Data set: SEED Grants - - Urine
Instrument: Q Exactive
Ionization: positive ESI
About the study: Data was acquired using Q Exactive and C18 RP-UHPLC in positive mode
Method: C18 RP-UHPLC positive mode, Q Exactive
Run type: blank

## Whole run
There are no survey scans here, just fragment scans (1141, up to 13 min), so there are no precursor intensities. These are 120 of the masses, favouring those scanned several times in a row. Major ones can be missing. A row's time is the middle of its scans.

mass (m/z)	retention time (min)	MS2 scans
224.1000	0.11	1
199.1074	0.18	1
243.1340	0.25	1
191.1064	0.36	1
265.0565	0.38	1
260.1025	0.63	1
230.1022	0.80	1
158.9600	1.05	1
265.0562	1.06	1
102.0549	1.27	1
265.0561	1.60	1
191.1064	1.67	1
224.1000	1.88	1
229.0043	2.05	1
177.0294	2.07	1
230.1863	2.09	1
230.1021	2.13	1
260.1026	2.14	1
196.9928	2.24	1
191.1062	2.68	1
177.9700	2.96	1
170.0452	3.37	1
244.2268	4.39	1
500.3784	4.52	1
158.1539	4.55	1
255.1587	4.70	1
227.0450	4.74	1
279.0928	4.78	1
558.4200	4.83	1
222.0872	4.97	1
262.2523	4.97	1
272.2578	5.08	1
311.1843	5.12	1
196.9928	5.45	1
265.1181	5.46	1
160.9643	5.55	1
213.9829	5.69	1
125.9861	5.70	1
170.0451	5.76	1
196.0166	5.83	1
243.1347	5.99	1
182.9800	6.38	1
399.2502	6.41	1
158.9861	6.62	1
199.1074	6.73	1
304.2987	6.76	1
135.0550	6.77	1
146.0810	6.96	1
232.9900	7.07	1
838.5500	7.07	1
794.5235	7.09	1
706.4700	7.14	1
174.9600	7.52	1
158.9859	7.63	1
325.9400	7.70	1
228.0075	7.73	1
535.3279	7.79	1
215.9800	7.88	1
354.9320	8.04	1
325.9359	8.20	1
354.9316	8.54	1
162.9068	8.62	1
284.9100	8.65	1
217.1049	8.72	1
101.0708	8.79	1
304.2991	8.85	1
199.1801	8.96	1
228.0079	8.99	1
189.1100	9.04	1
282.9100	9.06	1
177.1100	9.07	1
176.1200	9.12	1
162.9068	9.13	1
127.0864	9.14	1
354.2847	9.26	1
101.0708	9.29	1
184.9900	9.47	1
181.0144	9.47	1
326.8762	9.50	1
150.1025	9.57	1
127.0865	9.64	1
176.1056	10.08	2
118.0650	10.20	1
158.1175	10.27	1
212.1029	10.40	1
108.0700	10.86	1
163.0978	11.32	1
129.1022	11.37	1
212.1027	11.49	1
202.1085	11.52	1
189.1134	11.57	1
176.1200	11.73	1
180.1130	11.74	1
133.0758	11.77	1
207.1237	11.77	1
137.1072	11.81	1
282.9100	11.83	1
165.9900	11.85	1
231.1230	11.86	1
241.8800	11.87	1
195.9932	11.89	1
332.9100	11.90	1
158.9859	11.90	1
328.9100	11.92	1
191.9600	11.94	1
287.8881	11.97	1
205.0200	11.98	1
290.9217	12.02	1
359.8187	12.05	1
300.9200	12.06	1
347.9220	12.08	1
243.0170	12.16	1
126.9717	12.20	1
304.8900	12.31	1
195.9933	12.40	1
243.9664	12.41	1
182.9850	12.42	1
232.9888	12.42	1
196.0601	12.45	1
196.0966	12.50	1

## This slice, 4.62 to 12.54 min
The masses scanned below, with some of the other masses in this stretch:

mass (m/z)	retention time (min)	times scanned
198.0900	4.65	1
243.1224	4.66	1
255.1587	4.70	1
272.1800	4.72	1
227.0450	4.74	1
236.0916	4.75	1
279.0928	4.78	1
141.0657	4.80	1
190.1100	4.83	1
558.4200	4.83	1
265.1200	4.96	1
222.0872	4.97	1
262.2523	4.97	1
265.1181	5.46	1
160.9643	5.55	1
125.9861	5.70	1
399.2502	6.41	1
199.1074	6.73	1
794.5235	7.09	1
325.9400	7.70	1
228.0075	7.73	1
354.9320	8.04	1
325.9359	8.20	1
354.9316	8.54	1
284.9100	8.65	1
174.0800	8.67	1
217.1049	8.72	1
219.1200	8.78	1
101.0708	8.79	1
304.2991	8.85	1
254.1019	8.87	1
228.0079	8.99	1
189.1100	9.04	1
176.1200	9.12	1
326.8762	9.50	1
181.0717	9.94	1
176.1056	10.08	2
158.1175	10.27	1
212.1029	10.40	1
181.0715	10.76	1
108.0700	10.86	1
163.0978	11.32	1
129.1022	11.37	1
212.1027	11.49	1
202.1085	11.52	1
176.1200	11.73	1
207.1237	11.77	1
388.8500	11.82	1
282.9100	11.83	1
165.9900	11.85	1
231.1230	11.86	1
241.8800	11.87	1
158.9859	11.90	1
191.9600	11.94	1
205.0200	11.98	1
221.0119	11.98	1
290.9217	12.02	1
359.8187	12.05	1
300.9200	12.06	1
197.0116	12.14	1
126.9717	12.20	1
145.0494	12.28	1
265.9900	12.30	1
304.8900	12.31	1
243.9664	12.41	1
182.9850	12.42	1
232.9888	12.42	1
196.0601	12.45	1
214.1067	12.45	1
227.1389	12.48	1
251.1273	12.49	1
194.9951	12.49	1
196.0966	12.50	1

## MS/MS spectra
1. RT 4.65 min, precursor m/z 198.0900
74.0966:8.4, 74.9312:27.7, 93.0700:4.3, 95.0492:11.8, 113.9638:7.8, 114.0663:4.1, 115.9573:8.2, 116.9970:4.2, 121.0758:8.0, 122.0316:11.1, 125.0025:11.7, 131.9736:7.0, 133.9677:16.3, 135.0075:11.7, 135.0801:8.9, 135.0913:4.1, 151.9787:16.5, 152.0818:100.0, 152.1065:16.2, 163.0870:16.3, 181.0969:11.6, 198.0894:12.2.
Best ion formula, uncertain: C13H12NO+. Possibly formed in the source.

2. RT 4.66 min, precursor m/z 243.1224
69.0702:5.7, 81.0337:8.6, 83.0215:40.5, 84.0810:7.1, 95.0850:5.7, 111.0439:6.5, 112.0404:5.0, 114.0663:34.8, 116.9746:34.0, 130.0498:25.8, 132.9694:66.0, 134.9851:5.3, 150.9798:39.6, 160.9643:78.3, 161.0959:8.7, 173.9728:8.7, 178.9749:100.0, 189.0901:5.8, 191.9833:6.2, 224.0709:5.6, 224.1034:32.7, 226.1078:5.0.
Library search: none. No confident formula. Low-mass fragments fit 114.0663 C4H8N3O+, 111.0439 C6H7O2+, 95.0850 C7H11+, 84.0810 C5H10N+, 81.0337 C5H5O+, 69.0702 C5H9+.

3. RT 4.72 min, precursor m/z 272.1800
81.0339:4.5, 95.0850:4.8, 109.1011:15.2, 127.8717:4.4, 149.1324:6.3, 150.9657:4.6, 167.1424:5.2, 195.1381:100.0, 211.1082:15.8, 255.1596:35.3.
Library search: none. No confident formula. Low-mass fragments fit 149.1324 C11H17+, 109.1011 C8H13+.

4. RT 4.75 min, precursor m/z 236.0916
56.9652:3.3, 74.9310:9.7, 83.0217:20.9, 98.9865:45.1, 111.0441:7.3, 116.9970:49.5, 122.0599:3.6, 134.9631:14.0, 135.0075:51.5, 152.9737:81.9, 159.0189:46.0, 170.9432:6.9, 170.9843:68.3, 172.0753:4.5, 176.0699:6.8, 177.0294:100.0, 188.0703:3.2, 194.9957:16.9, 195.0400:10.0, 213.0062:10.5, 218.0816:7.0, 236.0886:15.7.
Likely calcium adduct ion: CaC6H18N3O4+.

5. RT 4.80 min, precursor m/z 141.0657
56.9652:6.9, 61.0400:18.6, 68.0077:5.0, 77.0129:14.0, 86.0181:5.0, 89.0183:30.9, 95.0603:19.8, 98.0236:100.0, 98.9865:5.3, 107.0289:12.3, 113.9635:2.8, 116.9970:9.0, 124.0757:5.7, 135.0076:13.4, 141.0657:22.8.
C6H9N2O2+; most likely C6H8N2O2 as [M+H]+. No structure assigned.
Annotated peaks: 141.0657 C6H9N2O2+ (precursor) | 98.0236 C4H4NO2+ | 95.0603 C5H7N2+ | 77.0129 C4HN2+

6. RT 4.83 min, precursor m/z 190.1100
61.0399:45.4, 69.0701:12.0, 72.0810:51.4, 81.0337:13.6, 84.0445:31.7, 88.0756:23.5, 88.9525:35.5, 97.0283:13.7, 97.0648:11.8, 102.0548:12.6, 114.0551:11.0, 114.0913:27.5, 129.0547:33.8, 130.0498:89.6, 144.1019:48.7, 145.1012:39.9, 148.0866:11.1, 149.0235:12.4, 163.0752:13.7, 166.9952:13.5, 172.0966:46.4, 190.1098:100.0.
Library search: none. No confident formula. Low-mass fragments fit 148.0866 C8H10N3+, 145.1012 C11H13+, 72.0810 C4H10N+, 69.0701 C5H9+.

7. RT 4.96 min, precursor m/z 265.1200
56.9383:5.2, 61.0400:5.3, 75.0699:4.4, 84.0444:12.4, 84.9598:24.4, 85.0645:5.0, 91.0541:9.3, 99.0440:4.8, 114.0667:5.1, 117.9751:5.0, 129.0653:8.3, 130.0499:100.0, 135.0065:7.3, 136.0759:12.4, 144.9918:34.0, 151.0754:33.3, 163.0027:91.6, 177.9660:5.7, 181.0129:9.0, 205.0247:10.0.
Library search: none. No confident formula. Low-mass fragments fit 136.0759 C8H10NO+, 130.0499 C5H8NO3+, 129.0653 C5H9N2O2+, 91.0541 C7H7+, 84.0444 C4H6NO+.

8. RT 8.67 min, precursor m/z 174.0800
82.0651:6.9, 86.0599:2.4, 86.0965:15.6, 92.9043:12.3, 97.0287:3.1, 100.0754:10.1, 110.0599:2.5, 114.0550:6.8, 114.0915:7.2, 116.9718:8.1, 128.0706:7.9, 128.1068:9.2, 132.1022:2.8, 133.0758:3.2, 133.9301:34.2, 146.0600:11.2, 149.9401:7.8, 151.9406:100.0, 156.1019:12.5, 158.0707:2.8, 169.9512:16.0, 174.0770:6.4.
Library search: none. No confident formula. Low-mass fragments fit 86.0965 C5H12N+, 82.0651 C5H8N+.

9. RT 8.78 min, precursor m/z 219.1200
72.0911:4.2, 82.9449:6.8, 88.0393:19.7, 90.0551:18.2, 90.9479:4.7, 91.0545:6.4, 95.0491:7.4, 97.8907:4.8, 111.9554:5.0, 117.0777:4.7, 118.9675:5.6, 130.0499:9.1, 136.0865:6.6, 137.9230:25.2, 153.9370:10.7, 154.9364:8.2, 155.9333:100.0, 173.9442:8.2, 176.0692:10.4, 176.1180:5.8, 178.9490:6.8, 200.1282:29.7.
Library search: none. No confident formula. Low-mass fragments fit 136.0865 C7H10N3+, 91.0545 C7H7+.

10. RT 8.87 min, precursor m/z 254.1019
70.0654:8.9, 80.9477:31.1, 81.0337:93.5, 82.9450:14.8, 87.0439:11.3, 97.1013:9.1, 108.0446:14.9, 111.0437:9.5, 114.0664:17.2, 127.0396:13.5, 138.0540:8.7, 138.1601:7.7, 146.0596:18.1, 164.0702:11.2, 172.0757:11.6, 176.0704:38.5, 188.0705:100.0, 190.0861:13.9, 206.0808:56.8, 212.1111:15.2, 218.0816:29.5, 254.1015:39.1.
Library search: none. Formula candidates: C12H16NO5+ 0.60. Under C12H16NO5+: fragments: 218.0816 C12H12NO3+, 206.0808 C11H12NO3+, 190.0861 C11H12NO2+, 188.0705 C11H10NO2+, 176.0704 C10H10NO2+, 172.0757 C11H10NO+, 164.0702 C9H10NO2+, 146.0596 C9H8NO+, 138.0540 C7H8NO2+, 127.0396 C6H7O3+, 111.0437 C6H7O2+, 108.0446 C6H6NO+, 97.1013 C7H13+, 87.0439 C4H7O2+, 81.0337 C5H5O+, 70.0654 C4H8N+. Precursor loses 2 H2O to 218.0816, CH2O2 + H2O to 190.0861, C6H10O4 to 108.0446.

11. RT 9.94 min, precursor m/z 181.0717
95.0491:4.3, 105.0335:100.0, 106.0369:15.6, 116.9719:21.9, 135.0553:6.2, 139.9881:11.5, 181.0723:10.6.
Best ion formula, uncertain: C7H9N4O2+. The call may need more than this one scan.

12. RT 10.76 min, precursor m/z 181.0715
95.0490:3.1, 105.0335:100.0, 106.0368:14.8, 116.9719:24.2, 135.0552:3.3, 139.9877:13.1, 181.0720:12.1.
Best ion formula, uncertain: C7H9N4O2+. The call may need more than this one scan.

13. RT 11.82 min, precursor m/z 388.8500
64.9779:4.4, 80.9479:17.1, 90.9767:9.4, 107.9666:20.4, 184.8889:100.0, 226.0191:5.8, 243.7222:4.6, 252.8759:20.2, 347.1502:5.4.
Likely inorganic or metal-containing ion.

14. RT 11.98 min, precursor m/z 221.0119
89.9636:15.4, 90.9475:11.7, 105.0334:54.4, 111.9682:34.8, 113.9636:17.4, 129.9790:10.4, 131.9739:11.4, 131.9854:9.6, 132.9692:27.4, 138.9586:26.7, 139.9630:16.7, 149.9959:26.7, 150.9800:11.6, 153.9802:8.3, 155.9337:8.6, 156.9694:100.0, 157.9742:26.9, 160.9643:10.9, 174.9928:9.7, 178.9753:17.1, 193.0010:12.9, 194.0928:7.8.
Likely inorganic or metal-containing ion.

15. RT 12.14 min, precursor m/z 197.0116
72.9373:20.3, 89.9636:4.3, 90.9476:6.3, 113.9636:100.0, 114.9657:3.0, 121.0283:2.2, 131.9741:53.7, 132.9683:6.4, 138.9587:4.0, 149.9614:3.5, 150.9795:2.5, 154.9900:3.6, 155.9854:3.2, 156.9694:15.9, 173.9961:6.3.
Likely inorganic or metal-containing ion.

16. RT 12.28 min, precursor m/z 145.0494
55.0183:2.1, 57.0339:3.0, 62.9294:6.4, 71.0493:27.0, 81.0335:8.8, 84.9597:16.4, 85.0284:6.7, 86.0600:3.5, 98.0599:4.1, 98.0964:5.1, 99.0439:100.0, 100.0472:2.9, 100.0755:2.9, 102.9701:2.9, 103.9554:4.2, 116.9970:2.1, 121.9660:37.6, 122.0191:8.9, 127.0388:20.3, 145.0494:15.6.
Composition C6H9O4+; not identified further. A better scan would help confirm this.
Annotated peaks: 145.0494 C6H9O4+ (precursor) | 127.0388 C6H7O3+ | 99.0439 C5H7O2+ | 85.0284 C4H5O2+ | 81.0335 C5H5O+ | 71.0493 C4H7O+

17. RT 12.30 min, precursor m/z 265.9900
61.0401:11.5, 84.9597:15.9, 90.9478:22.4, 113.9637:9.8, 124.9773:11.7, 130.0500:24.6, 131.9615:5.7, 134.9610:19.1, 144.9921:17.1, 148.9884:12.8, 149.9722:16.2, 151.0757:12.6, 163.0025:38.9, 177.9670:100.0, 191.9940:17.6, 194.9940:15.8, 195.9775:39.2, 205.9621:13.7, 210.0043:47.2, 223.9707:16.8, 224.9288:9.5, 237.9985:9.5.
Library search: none. No confident formula.

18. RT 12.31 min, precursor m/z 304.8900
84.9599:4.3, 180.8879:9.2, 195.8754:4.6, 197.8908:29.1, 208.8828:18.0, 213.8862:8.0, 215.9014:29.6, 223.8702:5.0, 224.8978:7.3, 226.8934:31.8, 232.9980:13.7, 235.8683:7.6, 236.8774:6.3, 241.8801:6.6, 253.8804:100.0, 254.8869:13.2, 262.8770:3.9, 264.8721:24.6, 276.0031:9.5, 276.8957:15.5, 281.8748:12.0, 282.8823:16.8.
Likely inorganic or metal-containing ion.

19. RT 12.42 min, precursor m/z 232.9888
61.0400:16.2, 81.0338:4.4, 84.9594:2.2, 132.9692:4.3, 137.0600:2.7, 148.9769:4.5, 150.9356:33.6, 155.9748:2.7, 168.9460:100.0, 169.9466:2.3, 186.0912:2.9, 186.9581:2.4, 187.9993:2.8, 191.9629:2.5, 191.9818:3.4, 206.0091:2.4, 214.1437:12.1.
Likely inorganic or metal-containing ion.

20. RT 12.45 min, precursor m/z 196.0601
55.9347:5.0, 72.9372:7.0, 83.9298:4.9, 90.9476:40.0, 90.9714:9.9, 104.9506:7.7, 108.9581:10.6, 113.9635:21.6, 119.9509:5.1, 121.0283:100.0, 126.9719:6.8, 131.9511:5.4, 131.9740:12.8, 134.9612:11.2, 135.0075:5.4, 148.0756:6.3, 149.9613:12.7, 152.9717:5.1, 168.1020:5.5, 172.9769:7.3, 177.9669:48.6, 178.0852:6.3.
Composition C9H10NO4+; not identified further.

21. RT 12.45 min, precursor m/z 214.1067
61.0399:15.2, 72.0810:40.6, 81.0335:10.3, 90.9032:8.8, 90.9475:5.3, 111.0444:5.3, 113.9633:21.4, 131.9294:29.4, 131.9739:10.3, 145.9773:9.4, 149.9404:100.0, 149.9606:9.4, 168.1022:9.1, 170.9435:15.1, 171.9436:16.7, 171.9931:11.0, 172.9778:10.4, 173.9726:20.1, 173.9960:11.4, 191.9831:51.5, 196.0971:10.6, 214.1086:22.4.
Best ion formula, uncertain: C10H16NO4+. Much of the strong signal is not assigned to this ion.

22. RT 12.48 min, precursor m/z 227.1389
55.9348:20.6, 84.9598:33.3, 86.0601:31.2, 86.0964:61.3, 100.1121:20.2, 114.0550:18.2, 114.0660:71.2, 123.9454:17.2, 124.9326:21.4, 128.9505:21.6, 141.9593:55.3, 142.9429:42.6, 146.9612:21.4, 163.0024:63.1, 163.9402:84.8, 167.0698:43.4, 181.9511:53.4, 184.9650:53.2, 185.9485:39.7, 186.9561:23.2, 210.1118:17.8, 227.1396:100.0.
Best ion formula, uncertain: C11H19N2O3+. The call may need more than this one scan. Much of the strong signal is not assigned to this ion.

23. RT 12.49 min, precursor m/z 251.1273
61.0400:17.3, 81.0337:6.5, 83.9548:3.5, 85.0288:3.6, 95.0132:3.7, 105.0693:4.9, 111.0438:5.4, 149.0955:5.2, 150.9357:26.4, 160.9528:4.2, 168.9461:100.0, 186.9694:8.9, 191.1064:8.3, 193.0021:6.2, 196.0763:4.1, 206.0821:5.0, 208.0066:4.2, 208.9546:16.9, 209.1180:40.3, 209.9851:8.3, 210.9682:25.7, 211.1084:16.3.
Best ion formula, uncertain: C14H19O4+. The call may need more than this one scan. Much of the strong signal is not assigned to this ion.

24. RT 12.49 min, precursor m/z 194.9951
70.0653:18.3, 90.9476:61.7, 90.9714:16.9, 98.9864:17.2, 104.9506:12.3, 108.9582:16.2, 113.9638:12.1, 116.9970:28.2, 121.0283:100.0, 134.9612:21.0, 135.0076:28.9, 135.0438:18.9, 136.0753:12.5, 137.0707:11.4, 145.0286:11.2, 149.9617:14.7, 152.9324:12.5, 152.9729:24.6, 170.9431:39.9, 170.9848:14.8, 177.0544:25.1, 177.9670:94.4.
Likely inorganic or metal-containing ion.

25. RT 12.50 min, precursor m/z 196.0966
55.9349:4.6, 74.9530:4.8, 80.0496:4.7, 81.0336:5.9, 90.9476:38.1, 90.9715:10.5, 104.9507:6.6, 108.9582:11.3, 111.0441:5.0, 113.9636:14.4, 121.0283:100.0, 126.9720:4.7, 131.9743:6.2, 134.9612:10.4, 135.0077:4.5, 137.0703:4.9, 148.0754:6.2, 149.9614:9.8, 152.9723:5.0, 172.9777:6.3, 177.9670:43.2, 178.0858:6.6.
Composition C10H14NO3+; not identified further.

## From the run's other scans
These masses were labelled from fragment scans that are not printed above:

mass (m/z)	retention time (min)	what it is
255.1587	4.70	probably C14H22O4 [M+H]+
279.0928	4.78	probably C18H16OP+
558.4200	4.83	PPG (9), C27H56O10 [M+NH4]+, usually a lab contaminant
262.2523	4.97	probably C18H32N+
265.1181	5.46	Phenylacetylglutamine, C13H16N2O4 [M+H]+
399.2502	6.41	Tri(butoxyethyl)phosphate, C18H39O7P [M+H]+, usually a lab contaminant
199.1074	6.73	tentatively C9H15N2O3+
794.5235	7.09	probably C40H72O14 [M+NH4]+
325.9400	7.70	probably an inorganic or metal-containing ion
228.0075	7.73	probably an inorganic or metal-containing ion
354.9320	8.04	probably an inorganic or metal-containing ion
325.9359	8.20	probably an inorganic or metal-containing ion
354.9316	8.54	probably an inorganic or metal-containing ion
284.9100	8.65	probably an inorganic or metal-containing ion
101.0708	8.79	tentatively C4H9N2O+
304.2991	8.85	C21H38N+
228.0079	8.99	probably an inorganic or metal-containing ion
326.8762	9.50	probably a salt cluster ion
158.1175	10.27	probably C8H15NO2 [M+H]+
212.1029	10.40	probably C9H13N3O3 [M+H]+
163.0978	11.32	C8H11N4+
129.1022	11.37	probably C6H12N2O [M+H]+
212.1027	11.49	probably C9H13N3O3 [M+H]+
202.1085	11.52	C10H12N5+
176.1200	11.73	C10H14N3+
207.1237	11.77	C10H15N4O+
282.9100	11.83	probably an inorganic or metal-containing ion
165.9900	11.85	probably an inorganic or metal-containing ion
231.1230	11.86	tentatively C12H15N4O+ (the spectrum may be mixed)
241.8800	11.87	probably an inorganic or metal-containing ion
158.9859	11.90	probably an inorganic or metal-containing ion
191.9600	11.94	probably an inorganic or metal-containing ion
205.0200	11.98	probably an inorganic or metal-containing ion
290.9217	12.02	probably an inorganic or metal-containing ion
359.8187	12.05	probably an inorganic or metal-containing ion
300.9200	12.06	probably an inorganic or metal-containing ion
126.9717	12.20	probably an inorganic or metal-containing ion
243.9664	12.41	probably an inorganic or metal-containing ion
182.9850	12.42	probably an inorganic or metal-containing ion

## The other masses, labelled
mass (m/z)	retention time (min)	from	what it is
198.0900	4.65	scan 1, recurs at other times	tentatively C13H12NO+ (perhaps background, or a peak's tail)
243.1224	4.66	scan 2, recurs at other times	unassigned (perhaps background, or a peak's tail)
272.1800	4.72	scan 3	unassigned
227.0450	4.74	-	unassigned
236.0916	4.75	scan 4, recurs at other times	probably a calcium adduct ion (perhaps background, or a peak's tail)
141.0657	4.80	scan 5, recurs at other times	probably C6H8N2O2 [M+H]+ (perhaps background, or a peak's tail)
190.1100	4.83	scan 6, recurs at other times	unassigned (perhaps background, or a peak's tail)
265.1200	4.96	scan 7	unassigned
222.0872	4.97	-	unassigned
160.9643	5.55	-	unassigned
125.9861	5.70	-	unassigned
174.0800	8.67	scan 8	unassigned
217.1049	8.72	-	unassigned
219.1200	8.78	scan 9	unassigned
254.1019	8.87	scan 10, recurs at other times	unassigned (perhaps background, or a peak's tail)
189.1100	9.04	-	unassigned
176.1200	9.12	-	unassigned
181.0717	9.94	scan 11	tentatively C7H9N4O2+
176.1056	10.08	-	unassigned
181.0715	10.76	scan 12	tentatively C7H9N4O2+
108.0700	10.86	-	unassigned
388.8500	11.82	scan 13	probably an inorganic or metal-containing ion
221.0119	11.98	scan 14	probably an inorganic or metal-containing ion
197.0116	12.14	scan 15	probably an inorganic or metal-containing ion
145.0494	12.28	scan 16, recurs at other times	probably C6H9O4+ (perhaps background, or a peak's tail)
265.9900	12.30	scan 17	unassigned
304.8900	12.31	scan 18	probably an inorganic or metal-containing ion
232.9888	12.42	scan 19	probably an inorganic or metal-containing ion
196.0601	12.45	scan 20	probably C9H10NO4+
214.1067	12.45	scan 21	tentatively C10H16NO4+ (the spectrum may be mixed)
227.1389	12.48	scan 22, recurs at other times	tentatively C11H19N2O3+ (the spectrum may be mixed) (perhaps background, or a peak's tail)
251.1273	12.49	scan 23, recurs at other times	tentatively C14H19O4+ (the spectrum may be mixed) (perhaps background, or a peak's tail)
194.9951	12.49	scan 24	probably an inorganic or metal-containing ion
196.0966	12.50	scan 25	probably C10H14NO3+